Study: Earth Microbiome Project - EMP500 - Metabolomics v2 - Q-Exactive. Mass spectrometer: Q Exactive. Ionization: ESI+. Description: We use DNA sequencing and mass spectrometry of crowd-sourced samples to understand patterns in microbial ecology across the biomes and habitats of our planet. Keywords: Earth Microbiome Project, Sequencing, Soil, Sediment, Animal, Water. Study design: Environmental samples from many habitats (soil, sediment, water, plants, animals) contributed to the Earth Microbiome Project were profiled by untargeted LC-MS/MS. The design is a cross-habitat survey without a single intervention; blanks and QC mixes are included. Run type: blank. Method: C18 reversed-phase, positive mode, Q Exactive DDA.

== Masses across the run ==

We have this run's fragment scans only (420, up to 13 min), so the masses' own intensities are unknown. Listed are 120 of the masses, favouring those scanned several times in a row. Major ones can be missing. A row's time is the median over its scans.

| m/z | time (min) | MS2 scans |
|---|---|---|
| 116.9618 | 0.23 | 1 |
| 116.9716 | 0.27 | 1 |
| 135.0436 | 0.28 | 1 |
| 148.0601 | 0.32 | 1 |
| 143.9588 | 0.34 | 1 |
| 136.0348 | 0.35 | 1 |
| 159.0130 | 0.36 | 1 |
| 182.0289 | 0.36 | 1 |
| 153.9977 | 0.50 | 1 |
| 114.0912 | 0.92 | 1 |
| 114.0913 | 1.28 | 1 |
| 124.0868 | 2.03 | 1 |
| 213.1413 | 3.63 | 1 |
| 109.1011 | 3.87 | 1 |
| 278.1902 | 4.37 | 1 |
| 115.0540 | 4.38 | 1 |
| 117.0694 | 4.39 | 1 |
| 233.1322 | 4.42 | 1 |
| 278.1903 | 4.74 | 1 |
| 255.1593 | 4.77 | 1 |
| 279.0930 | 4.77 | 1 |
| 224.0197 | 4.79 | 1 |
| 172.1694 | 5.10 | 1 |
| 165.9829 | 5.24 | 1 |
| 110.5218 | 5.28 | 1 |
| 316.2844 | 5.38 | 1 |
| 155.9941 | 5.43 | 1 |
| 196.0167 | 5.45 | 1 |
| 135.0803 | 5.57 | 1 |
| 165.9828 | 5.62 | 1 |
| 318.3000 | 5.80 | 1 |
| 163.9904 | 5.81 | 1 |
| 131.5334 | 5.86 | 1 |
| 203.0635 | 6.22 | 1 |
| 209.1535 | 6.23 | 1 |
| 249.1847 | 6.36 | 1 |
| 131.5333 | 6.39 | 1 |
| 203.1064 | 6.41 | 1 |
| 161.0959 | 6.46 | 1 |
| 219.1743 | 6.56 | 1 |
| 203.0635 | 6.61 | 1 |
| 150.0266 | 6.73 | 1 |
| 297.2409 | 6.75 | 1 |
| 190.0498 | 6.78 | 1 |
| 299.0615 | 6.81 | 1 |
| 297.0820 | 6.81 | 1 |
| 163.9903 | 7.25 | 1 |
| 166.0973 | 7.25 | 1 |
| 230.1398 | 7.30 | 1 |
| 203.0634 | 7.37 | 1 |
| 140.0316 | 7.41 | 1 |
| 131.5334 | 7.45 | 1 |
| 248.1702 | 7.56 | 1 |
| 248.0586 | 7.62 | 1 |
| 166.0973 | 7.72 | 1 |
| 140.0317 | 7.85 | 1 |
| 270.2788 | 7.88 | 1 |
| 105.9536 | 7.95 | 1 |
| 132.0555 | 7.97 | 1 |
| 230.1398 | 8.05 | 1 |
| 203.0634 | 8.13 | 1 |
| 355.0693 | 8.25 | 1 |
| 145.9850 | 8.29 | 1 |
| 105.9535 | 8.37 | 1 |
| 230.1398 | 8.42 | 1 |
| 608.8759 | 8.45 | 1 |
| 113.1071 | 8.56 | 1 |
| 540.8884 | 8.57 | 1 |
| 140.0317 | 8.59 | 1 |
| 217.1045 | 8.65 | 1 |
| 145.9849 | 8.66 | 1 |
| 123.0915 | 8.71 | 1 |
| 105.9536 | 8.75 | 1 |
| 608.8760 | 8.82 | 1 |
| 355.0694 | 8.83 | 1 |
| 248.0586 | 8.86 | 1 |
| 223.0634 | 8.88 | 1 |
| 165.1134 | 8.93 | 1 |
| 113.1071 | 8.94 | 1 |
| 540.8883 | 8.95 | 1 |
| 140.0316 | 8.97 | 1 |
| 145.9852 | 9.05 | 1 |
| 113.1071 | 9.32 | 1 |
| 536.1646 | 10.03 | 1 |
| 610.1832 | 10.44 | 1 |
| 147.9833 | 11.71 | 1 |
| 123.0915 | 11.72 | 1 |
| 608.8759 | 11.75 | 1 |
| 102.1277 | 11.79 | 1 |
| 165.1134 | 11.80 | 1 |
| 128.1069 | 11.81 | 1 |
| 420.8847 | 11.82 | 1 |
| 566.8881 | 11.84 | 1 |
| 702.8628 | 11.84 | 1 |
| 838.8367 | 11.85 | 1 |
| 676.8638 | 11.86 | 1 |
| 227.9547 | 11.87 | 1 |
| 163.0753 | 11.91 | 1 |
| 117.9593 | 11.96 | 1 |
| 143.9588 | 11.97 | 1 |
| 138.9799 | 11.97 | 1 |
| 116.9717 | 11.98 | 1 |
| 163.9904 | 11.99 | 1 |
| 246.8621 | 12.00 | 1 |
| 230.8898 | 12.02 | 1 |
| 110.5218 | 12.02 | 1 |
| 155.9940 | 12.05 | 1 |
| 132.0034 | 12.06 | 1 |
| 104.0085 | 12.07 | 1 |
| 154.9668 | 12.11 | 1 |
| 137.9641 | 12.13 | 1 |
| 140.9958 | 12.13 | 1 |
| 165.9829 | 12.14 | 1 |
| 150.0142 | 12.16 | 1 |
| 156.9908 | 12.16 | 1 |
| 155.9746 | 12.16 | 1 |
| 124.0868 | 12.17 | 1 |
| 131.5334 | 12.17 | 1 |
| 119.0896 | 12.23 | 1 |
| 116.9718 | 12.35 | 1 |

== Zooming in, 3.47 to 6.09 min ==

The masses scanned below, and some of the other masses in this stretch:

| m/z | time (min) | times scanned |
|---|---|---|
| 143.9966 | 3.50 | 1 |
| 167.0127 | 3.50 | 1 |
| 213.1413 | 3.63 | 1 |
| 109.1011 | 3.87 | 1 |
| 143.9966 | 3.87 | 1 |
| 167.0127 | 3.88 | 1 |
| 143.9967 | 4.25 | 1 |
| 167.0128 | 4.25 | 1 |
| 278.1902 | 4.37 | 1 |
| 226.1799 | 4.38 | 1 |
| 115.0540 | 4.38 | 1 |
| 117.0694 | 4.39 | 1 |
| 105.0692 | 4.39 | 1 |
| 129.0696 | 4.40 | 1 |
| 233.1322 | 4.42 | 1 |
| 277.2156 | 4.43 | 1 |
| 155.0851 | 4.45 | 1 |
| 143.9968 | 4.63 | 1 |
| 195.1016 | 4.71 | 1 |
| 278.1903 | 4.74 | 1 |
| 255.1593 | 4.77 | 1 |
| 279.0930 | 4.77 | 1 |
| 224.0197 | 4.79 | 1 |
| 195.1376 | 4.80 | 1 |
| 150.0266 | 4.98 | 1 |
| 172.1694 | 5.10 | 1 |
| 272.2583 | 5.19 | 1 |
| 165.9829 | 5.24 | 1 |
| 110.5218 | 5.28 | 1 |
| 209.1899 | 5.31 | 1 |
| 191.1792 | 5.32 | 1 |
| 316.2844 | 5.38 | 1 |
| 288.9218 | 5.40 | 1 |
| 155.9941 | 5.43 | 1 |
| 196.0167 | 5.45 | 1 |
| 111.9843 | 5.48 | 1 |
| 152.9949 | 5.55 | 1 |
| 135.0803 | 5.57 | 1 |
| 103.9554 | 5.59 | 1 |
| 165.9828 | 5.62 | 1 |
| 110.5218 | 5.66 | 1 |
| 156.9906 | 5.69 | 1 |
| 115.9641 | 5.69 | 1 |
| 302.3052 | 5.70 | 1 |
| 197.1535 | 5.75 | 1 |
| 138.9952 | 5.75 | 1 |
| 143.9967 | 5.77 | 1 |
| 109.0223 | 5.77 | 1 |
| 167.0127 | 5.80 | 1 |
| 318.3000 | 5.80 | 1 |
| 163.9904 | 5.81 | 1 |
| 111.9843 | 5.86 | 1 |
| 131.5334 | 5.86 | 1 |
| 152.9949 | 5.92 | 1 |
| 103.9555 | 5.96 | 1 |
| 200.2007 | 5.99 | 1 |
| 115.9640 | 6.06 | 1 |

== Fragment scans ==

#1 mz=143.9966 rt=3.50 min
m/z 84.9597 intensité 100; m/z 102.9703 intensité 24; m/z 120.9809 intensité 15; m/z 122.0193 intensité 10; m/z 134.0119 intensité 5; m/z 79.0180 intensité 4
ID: Likely inorganic or metal-containing ion. (p = 0.80)

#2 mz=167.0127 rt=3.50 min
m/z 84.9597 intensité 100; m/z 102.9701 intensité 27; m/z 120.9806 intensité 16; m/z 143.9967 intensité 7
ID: Likely inorganic or metal-containing ion. (p = 0.80)

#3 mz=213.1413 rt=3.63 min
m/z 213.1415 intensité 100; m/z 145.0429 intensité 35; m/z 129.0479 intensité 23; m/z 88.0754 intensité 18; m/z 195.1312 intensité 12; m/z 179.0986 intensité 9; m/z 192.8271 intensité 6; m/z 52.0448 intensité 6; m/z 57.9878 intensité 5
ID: Mass differences fit H2O to 195.1312.

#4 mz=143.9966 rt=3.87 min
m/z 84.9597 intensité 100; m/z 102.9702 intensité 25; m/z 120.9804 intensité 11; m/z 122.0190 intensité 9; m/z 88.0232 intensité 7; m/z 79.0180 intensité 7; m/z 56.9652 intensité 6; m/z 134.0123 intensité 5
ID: Likely inorganic or metal-containing ion. (p = 0.80)

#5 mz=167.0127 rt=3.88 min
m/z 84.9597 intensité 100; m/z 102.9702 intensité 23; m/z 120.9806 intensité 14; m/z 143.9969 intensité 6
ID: Likely inorganic or metal-containing ion. (p = 0.80)

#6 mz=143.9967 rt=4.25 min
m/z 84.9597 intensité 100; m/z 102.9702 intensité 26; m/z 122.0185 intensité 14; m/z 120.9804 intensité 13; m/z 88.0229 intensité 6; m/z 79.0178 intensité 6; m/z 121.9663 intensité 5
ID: Likely inorganic or metal-containing ion. (p = 0.80)

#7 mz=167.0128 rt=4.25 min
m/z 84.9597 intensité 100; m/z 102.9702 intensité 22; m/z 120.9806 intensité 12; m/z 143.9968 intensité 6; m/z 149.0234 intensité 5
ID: Likely inorganic or metal-containing ion. (p = 0.80)

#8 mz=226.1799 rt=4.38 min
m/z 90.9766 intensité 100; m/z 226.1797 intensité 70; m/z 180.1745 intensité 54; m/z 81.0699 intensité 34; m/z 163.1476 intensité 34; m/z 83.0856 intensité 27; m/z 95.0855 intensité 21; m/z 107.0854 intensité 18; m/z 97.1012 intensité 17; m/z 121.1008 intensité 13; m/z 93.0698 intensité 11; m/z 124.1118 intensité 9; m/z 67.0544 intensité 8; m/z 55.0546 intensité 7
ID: Tentative composition C13H24NO2+. (p = 0.88).
Peaks: 226.1797 C13H24NO2+ precursor; 180.1745 C12H22N+ loss of CH2O2; 163.1476 C12H19+ loss of CH5NO2; 124.1118 C8H14N+; 121.1008 C9H13+; 107.0854 C8H11+; 97.1012 C7H13+; 95.0855 C7H11+; 93.0698 C7H9+; 83.0856 C6H11+; 81.0699 C6H9+; 67.0544 C5H7+; 55.0546 C4H7+

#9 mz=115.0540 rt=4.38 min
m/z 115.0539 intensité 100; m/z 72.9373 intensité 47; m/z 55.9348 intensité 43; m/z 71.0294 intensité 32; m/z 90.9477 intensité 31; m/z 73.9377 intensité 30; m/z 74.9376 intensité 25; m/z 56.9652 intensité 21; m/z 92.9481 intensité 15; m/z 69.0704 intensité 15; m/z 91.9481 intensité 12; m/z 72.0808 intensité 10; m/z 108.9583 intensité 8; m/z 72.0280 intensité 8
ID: Likely inorganic or metal-containing ion. (p = 0.80)

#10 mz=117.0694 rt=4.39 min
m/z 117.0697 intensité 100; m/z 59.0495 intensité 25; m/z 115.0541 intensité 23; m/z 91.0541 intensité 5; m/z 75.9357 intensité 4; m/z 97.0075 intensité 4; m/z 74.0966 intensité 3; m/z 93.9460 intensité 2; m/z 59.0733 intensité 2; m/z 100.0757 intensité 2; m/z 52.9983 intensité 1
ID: The ion is C9H9+. A better scan would help confirm this.

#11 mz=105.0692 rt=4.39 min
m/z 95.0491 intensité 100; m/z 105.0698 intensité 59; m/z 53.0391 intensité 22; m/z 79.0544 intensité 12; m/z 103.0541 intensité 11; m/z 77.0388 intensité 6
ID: The ion is C8H9+.

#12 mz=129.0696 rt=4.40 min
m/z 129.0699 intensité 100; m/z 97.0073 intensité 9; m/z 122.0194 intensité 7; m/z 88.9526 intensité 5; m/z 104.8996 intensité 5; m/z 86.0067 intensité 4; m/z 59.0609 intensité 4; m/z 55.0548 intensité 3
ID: The ion is C10H9+. This ion alone may not settle the call.

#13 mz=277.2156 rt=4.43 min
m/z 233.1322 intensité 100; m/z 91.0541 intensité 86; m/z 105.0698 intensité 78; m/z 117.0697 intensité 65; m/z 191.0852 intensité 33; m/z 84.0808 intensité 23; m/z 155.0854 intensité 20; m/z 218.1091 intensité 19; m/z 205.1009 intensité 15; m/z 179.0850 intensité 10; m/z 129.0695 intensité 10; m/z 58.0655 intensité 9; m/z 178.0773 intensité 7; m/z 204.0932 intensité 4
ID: No confident match or formula.

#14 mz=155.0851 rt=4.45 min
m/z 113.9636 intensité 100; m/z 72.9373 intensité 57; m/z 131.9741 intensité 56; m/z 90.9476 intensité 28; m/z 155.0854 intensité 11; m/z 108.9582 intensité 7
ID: Tentative composition C12H11+. Possibly formed in the source. Much of the strong signal is not assigned to this ion.

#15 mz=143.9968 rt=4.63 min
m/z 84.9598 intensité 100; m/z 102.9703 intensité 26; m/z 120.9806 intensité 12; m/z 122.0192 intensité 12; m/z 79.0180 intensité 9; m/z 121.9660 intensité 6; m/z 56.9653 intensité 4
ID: Likely inorganic or metal-containing ion. (p = 0.80)

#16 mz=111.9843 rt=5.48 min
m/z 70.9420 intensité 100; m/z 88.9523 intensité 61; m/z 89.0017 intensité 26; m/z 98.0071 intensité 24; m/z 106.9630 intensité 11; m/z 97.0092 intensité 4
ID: Likely inorganic or metal-containing ion. (p = 0.80)

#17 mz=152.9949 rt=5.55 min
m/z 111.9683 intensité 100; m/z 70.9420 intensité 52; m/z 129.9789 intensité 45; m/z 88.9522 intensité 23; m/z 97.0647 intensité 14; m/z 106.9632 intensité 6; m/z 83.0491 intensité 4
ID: Likely inorganic or metal-containing ion. (p = 0.80)

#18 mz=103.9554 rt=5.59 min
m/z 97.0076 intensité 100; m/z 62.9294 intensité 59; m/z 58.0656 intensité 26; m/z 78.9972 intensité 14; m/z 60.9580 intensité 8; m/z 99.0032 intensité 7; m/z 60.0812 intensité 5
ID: No confident match or formula.

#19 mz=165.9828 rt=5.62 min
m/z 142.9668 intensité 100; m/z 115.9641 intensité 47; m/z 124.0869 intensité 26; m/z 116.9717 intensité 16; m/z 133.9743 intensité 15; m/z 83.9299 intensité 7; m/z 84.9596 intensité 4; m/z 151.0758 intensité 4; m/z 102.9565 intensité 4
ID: Likely inorganic or metal-containing ion. (p = 0.80)

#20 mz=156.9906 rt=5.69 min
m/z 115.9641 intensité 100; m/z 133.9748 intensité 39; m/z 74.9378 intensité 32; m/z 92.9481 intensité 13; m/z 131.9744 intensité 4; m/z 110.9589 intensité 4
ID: Likely inorganic or metal-containing ion. (p = 0.80)

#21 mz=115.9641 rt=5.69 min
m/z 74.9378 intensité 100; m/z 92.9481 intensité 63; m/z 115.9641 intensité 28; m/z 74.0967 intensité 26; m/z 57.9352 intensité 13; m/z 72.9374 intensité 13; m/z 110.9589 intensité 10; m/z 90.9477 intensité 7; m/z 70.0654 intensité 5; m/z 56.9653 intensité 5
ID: Likely inorganic or metal-containing ion. (p = 0.80)

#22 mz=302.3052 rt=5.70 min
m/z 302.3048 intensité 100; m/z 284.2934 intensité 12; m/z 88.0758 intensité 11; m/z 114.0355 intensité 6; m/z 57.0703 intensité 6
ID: Ion C18H40NO2+, likely [M+H]+ of C18H39NO2; structure open.

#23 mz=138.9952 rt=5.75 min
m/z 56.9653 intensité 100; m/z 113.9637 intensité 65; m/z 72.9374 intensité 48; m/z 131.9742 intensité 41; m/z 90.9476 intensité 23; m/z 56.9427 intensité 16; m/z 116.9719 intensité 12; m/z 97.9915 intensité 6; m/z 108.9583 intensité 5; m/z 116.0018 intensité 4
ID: Likely inorganic or metal-containing ion. (p = 0.80)

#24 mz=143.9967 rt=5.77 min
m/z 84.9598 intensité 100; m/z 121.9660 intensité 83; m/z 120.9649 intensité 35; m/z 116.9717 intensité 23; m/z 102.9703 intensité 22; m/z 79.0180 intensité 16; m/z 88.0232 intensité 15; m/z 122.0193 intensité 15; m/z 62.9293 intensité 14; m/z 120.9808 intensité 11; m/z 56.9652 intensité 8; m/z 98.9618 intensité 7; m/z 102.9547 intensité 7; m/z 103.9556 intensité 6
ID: Likely inorganic or metal-containing ion. (p = 0.80)

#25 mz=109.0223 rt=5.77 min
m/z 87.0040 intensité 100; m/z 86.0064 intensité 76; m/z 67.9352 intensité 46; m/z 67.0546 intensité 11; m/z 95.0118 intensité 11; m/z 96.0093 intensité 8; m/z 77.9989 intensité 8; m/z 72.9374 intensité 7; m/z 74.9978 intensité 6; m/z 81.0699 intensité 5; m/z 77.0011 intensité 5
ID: Unassigned.

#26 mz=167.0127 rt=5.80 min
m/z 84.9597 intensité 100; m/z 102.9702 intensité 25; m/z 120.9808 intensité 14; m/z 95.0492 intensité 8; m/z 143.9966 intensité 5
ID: Likely inorganic or metal-containing ion. (p = 0.80)

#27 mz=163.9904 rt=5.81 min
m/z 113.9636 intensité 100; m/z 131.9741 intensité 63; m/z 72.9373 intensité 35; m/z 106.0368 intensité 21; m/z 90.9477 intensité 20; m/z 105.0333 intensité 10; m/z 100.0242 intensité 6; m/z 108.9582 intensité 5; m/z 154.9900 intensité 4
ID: Likely inorganic or metal-containing ion. (p = 0.80)

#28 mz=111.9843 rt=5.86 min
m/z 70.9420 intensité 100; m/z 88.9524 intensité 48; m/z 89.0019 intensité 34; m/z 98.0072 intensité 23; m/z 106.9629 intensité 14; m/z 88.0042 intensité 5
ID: Likely inorganic or metal-containing ion. (p = 0.80)

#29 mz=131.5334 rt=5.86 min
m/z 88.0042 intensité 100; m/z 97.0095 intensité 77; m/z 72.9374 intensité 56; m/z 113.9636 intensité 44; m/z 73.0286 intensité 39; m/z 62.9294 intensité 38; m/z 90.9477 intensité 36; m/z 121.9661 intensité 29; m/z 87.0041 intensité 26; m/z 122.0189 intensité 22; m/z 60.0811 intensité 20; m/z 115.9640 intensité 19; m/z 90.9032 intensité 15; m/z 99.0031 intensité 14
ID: Likely inorganic or metal-containing ion. (p = 0.80)

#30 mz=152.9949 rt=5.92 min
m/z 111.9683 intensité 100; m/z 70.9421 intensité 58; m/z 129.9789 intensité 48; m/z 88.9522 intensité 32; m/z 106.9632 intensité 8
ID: Likely inorganic or metal-containing ion. (p = 0.80)

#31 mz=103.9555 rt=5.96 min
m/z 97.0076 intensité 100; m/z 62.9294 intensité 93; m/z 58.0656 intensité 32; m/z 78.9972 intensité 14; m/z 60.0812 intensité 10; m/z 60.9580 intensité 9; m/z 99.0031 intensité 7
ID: Unknown.

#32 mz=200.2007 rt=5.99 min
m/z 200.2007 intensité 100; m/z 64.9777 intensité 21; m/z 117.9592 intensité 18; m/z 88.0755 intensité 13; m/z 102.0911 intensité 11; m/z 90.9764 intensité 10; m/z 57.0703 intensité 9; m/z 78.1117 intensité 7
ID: Ion C12H26NO+, likely [M+H]+ of C12H25NO; structure open.

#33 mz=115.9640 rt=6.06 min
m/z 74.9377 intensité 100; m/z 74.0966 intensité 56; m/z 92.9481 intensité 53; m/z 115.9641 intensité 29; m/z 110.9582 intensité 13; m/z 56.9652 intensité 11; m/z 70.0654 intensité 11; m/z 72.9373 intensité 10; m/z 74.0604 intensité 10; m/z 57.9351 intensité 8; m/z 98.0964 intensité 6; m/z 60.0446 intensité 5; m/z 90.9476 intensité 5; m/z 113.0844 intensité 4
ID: Likely inorganic or metal-containing ion. (p = 0.80)

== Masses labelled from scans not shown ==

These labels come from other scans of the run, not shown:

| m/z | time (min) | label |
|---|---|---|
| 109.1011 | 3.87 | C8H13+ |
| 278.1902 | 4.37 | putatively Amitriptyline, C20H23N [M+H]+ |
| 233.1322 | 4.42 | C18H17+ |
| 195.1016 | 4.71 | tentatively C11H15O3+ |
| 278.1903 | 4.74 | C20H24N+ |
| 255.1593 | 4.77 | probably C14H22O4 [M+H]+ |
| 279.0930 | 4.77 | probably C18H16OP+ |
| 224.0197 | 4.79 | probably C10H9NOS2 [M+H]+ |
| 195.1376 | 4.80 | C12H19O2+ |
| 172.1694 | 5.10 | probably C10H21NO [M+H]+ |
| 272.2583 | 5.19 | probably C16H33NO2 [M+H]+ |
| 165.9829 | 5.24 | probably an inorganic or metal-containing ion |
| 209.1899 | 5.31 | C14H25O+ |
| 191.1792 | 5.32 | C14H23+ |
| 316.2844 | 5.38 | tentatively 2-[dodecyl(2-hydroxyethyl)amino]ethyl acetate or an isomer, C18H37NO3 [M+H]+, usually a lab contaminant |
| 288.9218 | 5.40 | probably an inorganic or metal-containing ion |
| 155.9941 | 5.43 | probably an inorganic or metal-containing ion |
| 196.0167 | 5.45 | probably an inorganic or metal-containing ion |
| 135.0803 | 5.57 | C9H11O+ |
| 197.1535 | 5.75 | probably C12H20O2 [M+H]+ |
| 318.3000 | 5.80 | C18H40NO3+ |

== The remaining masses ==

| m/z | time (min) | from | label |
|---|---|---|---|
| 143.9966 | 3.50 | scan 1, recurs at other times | probably an inorganic or metal-containing ion (perhaps background, or a peak's tail) |
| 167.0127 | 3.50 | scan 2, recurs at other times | probably an inorganic or metal-containing ion (perhaps background, or a peak's tail) |
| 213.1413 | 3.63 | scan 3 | unknown |
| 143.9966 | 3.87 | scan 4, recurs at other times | probably an inorganic or metal-containing ion (perhaps background, or a peak's tail) |
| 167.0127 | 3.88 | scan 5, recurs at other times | probably an inorganic or metal-containing ion (perhaps background, or a peak's tail) |
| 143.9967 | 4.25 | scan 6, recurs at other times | probably an inorganic or metal-containing ion (perhaps background, or a peak's tail) |
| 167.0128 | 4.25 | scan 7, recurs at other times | probably an inorganic or metal-containing ion (perhaps background, or a peak's tail) |
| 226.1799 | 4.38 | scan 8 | tentatively C13H24NO2+ |
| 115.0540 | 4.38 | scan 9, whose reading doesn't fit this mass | unknown |
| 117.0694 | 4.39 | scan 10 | probably C9H9+ |
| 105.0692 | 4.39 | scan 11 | probably C8H9+ |
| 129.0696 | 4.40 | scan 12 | probably C10H9+ |
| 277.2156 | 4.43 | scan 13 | unknown |
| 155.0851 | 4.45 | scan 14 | tentatively C12H11+ (the spectrum may be mixed) |
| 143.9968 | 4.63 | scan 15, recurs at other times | probably an inorganic or metal-containing ion (perhaps background, or a peak's tail) |
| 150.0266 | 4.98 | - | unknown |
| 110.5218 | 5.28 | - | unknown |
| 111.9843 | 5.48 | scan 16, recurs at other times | probably an inorganic or metal-containing ion (perhaps background, or a peak's tail) |
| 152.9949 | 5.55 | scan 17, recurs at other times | probably an inorganic or metal-containing ion (perhaps background, or a peak's tail) |
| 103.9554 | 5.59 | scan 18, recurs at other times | unknown (perhaps background, or a peak's tail) |
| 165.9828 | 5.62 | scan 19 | probably an inorganic or metal-containing ion |
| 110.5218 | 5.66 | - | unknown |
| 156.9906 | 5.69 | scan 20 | probably an inorganic or metal-containing ion |
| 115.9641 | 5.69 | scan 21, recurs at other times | probably an inorganic or metal-containing ion (perhaps background, or a peak's tail) |
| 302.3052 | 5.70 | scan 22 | probably C18H39NO2 [M+H]+ |
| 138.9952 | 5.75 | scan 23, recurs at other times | probably an inorganic or metal-containing ion (perhaps background, or a peak's tail) |
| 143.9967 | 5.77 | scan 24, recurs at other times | probably an inorganic or metal-containing ion (perhaps background, or a peak's tail) |
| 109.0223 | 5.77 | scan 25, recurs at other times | unknown (perhaps background, or a peak's tail) |
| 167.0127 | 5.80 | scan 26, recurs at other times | probably an inorganic or metal-containing ion (perhaps background, or a peak's tail) |
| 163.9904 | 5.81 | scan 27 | probably an inorganic or metal-containing ion |
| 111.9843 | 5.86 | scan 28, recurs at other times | probably an inorganic or metal-containing ion (perhaps background, or a peak's tail) |
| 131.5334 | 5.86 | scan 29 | probably an inorganic or metal-containing ion |
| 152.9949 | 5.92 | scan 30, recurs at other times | probably an inorganic or metal-containing ion (perhaps background, or a peak's tail) |
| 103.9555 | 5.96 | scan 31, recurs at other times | unknown (perhaps background, or a peak's tail) |
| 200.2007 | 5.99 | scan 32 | probably C12H25NO [M+H]+ |
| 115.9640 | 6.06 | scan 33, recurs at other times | probably an inorganic or metal-containing ion (perhaps background, or a peak's tail) |